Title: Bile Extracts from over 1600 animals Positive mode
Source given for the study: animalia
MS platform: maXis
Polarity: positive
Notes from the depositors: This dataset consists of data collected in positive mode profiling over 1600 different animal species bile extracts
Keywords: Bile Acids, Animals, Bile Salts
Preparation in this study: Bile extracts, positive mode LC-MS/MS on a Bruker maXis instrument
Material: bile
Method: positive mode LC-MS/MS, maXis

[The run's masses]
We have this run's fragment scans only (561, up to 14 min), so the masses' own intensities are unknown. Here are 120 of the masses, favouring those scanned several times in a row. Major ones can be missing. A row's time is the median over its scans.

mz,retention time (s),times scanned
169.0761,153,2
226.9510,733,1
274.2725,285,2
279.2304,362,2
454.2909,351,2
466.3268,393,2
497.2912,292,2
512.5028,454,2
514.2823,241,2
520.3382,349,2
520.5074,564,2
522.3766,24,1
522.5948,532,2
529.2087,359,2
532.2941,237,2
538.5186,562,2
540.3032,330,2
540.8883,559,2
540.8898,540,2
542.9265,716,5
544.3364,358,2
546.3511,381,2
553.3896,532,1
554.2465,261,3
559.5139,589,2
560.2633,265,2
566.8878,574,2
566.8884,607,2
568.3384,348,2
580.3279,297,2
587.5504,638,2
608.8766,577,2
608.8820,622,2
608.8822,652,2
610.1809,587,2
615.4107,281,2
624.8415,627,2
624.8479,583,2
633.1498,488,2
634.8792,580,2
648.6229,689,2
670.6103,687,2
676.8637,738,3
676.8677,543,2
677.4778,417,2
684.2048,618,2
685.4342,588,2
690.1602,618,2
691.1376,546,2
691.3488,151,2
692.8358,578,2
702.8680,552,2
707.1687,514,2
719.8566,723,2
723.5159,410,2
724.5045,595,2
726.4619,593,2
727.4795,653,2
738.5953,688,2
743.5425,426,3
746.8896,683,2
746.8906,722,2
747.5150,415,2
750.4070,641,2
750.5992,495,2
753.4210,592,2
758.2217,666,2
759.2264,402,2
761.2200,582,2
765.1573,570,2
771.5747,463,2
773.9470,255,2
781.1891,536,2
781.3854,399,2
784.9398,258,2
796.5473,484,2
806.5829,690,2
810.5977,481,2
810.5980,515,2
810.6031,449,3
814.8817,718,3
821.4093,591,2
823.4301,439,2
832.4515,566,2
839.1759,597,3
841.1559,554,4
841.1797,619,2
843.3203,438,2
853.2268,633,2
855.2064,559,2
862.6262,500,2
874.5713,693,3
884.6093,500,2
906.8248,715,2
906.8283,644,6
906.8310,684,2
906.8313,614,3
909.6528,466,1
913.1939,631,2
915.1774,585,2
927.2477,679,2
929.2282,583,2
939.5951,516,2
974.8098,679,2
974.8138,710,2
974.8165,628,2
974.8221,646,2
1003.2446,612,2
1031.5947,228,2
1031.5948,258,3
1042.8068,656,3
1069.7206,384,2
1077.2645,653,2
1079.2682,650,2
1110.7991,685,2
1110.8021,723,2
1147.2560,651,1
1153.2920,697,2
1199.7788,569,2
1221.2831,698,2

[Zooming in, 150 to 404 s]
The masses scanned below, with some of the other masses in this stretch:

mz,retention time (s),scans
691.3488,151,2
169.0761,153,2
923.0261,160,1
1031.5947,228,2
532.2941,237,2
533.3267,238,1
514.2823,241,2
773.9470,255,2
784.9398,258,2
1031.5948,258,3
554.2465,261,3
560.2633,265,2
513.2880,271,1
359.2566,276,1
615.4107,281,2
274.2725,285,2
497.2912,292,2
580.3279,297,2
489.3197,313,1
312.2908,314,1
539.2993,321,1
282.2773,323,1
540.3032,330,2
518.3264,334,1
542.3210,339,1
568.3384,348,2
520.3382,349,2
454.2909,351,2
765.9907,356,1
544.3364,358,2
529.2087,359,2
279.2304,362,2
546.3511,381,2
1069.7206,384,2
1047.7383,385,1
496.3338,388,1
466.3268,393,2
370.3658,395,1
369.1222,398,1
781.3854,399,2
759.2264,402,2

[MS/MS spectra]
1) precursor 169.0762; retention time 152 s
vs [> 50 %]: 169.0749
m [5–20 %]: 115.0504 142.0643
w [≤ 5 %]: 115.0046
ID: Ion formula C11H9N2+; adduct and structure open. A better scan would help confirm this.

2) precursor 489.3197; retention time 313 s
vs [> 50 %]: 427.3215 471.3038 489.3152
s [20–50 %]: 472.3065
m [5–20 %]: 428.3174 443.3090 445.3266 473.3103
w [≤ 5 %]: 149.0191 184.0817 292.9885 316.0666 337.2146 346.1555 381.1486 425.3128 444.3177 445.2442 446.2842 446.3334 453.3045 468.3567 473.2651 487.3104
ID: C27H46NaO6+; most likely C27H46O6 as [M+Na]+. No structure assigned. A better scan would help confirm this.
Peak assignments: m/z 471.3038 C27H44NaO5+ | m/z 445.3266 C26H46NaO4+ | m/z 443.3090 C26H44NaO4+

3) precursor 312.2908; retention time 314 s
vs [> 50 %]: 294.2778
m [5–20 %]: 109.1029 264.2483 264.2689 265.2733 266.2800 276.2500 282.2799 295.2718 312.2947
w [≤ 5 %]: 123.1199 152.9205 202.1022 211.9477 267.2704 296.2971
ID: Ion formula probably C19H38NO2+. A better scan would help confirm this.
Peak assignments: m/z 294.2778 C19H36NO+ | m/z 282.2799 C18H36NO+ | m/z 264.2689 C18H34N+

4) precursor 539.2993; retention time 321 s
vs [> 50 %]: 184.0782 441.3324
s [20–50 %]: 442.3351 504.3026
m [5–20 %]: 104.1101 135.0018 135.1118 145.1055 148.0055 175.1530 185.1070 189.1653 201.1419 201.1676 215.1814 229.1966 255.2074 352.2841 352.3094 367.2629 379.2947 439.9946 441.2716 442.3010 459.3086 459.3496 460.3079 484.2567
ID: Ion formula probably C27H48NaO7S+. A better scan would help confirm this.
Peak assignments: m/z 441.3324 C27H46NaO3+ | m/z 229.1966 C14H29S+ | m/z 215.1814 C13H27S+ | m/z 201.1676 C12H25S+ | m/z 189.1653 C11H25S+

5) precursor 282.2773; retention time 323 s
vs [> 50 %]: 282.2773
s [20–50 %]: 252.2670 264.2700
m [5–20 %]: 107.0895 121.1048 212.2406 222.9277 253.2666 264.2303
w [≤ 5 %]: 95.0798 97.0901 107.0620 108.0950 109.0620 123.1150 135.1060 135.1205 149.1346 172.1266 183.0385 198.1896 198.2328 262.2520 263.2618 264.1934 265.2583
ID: Ion formula C18H36NO+; adduct and structure open.

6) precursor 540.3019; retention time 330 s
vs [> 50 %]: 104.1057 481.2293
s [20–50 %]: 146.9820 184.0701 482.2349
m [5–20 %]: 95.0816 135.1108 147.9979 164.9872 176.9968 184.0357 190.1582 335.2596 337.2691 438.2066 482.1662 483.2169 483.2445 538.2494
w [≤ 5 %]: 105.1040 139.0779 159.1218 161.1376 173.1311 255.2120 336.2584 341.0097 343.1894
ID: Likely the lipid LPC 18:3 (C26H48NO7P, [M+Na]+). A better scan would help confirm this.
Peak assignments: m/z 483.2445 C23H41NaO7P+ | m/z 481.2293 C23H39NaO7P+ | m/z 337.2691 C19H38NaO3+ | m/z 255.2120 C19H27+ | m/z 190.1582 C13H20N+ | m/z 173.1311 C13H17+ | m/z 146.9820 C2H5NaO4P+ | m/z 104.1057 C5H14NO+

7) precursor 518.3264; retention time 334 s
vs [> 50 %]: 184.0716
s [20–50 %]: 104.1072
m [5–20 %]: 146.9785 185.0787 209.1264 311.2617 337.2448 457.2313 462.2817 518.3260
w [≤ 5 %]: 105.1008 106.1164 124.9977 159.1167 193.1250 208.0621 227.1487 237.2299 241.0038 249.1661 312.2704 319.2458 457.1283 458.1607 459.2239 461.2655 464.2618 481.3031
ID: Likely the lipid LPC 18:3 (C26H48NO7P, [M+H]+).
Peak assignments: m/z 518.3260 C26H49NO7P+ precursor | m/z 184.0716 C5H15NO4P+ | m/z 159.1167 C12H15+ | m/z 104.1072 C5H14NO+

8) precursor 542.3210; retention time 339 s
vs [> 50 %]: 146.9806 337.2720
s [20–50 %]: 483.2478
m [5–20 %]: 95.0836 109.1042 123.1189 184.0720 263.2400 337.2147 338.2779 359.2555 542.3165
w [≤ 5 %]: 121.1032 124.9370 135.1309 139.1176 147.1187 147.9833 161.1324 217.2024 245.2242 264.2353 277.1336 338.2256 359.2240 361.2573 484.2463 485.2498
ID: C26H50NNaO7P+; most likely C26H50NO7P as [M+Na]+. No structure assigned. Class: Glycerophospholipids.
Peak assignments: m/z 542.3165 C26H50NNaO7P+ precursor | m/z 483.2478 C23H41NaO7P+ | m/z 161.1324 C12H17+ | m/z 146.9806 C2H5NaO4P+

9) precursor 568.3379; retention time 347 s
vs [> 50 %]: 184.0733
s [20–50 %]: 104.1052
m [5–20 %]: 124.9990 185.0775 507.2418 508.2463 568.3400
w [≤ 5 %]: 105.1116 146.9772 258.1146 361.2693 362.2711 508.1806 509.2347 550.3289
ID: Tentatively the lipid LPC 22:6 (C30H50NO7P, [M+H]+). A better scan would help confirm this.
Peak assignments: m/z 568.3400 C30H51NO7P+ precursor | m/z 184.0733 C5H15NO4P+ | m/z 124.9990 C2H6O4P+

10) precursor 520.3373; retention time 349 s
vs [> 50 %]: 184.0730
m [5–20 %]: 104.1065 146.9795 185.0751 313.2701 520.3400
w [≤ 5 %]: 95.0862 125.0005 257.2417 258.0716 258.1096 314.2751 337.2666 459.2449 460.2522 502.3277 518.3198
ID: Tentatively the lipid LPC 18:2 (C26H50NO7P, [M+H]+).
Peak assignments: m/z 520.3400 C26H51NO7P+ precursor | m/z 184.0730 C5H15NO4P+ | m/z 104.1065 C5H14NO+

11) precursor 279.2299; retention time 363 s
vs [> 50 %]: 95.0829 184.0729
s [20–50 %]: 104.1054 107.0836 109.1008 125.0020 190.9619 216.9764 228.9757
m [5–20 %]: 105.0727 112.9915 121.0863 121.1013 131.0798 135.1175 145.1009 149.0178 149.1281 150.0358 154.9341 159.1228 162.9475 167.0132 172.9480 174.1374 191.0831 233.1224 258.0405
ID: Small ions: 121.1013 C9H13+, 109.1008 C8H13+.

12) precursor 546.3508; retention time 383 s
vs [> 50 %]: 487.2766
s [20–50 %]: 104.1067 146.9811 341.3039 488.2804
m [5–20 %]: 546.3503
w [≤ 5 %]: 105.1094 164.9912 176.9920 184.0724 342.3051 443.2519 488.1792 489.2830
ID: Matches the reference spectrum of LPC 18:0: C26H54NO7P, ion [M+Na]+.
Peak assignments: m/z 546.3503 C26H54NNaO7P+ precursor | m/z 487.2766 C23H45NaO7P+ | m/z 443.2519 C21H41NaO6P+ | m/z 341.3039 C21H41O3+ | m/z 176.9920 C3H7NaO5P+ | m/z 146.9811 C2H5NaO4P+ | m/z 104.1067 C5H14NO+

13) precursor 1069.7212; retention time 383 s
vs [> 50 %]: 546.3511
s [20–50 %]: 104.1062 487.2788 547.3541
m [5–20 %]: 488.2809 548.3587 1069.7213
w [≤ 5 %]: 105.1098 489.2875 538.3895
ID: Elutes with scan 12, and together they fit one molecule, C26H54NO7P, as [M+Na]+ there and [2M+Na]+ here. That would make the ion C52H108N2NaO14P2+.

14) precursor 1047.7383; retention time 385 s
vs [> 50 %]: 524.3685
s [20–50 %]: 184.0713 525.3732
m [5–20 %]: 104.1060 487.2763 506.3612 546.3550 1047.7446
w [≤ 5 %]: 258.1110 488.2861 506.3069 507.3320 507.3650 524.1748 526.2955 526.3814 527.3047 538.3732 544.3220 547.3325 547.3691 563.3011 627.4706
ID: Appears at about the same time as scan 12, and together they fit one molecule, C26H54NO7P, as [M+Na]+ there and [2M+H]+ here. So this ion is probably C52H109N2O14P2+.

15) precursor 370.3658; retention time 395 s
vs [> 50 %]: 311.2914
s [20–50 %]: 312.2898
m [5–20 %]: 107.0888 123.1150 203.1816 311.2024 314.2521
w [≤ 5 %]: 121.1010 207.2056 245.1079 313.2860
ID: Ion formula C23H48NO2+; adduct and structure open. A better scan would help confirm this.
Peak assignments: m/z 312.2898 C19H38NO2+ | m/z 311.2914 C20H39O2+ | m/z 121.1010 C9H13+

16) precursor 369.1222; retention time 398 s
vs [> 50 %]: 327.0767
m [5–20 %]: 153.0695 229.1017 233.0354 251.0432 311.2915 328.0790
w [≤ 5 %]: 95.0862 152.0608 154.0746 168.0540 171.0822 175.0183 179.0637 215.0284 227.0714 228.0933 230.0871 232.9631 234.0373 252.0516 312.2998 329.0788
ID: Ion formula probably C21H22O4P+. A better scan would help confirm this.
Peak assignments: m/z 327.0767 C18H16O4P+ | m/z 233.0354 C12H10O3P+ | m/z 229.1017 C18H13+ | m/z 153.0695 C12H9+
Candidates for C21H21O4P [M+H]+, with the chance of each: Tri-o-tolyl phosphate, Cc1ccccc1OP(=O)(Oc1ccccc1C)Oc1ccccc1C 0.24 | Tris(4-methylphenyl) phosphate, Cc1ccc(OP(=O)(Oc2ccc(C)cc2)Oc2ccc(C)cc2)cc1 0.09 | Tri-m-Tolyl Phosphate, Cc1cccc(OP(=O)(Oc2cccc(C)c2)Oc2cccc(C)c2)c1 0.07 | (3-methylphenyl) bis(4-methylphenyl) phosphate, Cc1ccc(OP(=O)(Oc2ccc(C)cc2)Oc2cccc(C)c2)cc1 0.04 | Cc1ccc(OP(=O)(Oc2cccc(C)c2)Oc2cccc(C)c2)cc1 0.04 | other 0.52

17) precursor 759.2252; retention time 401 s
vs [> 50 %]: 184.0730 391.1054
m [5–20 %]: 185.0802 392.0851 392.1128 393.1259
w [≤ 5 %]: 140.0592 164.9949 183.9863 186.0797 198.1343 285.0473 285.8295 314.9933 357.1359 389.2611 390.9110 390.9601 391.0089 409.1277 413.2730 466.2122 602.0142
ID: Candidate ion formulas, none certain: C32H43N2O17S+ 0.13.

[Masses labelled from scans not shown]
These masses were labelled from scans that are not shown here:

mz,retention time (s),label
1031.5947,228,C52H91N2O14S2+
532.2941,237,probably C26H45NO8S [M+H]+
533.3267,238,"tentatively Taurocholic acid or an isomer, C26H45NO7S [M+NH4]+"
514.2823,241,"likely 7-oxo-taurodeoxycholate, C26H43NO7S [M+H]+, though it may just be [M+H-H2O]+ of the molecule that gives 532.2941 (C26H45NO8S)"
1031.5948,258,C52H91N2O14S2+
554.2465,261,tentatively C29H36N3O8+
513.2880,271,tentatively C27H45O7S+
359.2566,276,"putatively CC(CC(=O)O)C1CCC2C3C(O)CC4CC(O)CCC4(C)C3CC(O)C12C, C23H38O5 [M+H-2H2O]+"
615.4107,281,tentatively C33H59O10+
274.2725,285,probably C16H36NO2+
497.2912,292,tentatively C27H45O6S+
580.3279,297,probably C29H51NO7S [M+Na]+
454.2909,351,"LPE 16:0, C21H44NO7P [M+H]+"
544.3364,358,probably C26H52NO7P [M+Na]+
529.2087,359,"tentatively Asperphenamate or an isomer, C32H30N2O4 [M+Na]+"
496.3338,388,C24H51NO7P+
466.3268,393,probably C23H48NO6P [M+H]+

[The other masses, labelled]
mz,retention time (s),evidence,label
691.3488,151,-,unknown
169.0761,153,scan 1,probably C11H9N2+
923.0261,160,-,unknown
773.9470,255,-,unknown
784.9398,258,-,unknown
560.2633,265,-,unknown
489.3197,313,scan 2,probably C27H46O6 [M+Na]+
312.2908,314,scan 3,tentatively C19H38NO2+
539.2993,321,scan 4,tentatively C27H48NaO7S+
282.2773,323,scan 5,probably C18H36NO+
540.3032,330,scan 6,"likely LPC 18:3, C26H48NO7P [M+Na]+"
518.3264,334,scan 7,"likely LPC 18:3, C26H48NO7P [M+H]+"
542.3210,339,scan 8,probably C26H50NO7P [M+Na]+
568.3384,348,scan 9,"tentatively LPC 22:6, C30H50NO7P [M+H]+"
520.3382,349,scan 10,"tentatively LPC 18:2, C26H50NO7P [M+H]+"
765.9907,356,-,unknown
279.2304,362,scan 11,unknown
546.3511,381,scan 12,"putatively LPC 18:0, C26H54NO7P [M+Na]+"
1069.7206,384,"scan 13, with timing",probably [2M+Na]+ of the molecule that gives 546.3511 (putatively LPC 18:0)
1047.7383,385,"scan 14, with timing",probably [2M+H]+ of the molecule that gives 546.3511 (putatively LPC 18:0)
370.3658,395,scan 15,probably C23H48NO2+
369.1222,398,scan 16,tentatively C21H22O4P+
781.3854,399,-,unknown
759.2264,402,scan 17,unknown

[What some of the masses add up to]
- At 381 s, 3 masses probably come from one molecule, putatively LPC 18:0 (C26H54NO7P): 546.3511 [M+Na]+, 1047.7383 [2M+H]+ and 1069.7206 [2M+Na]+.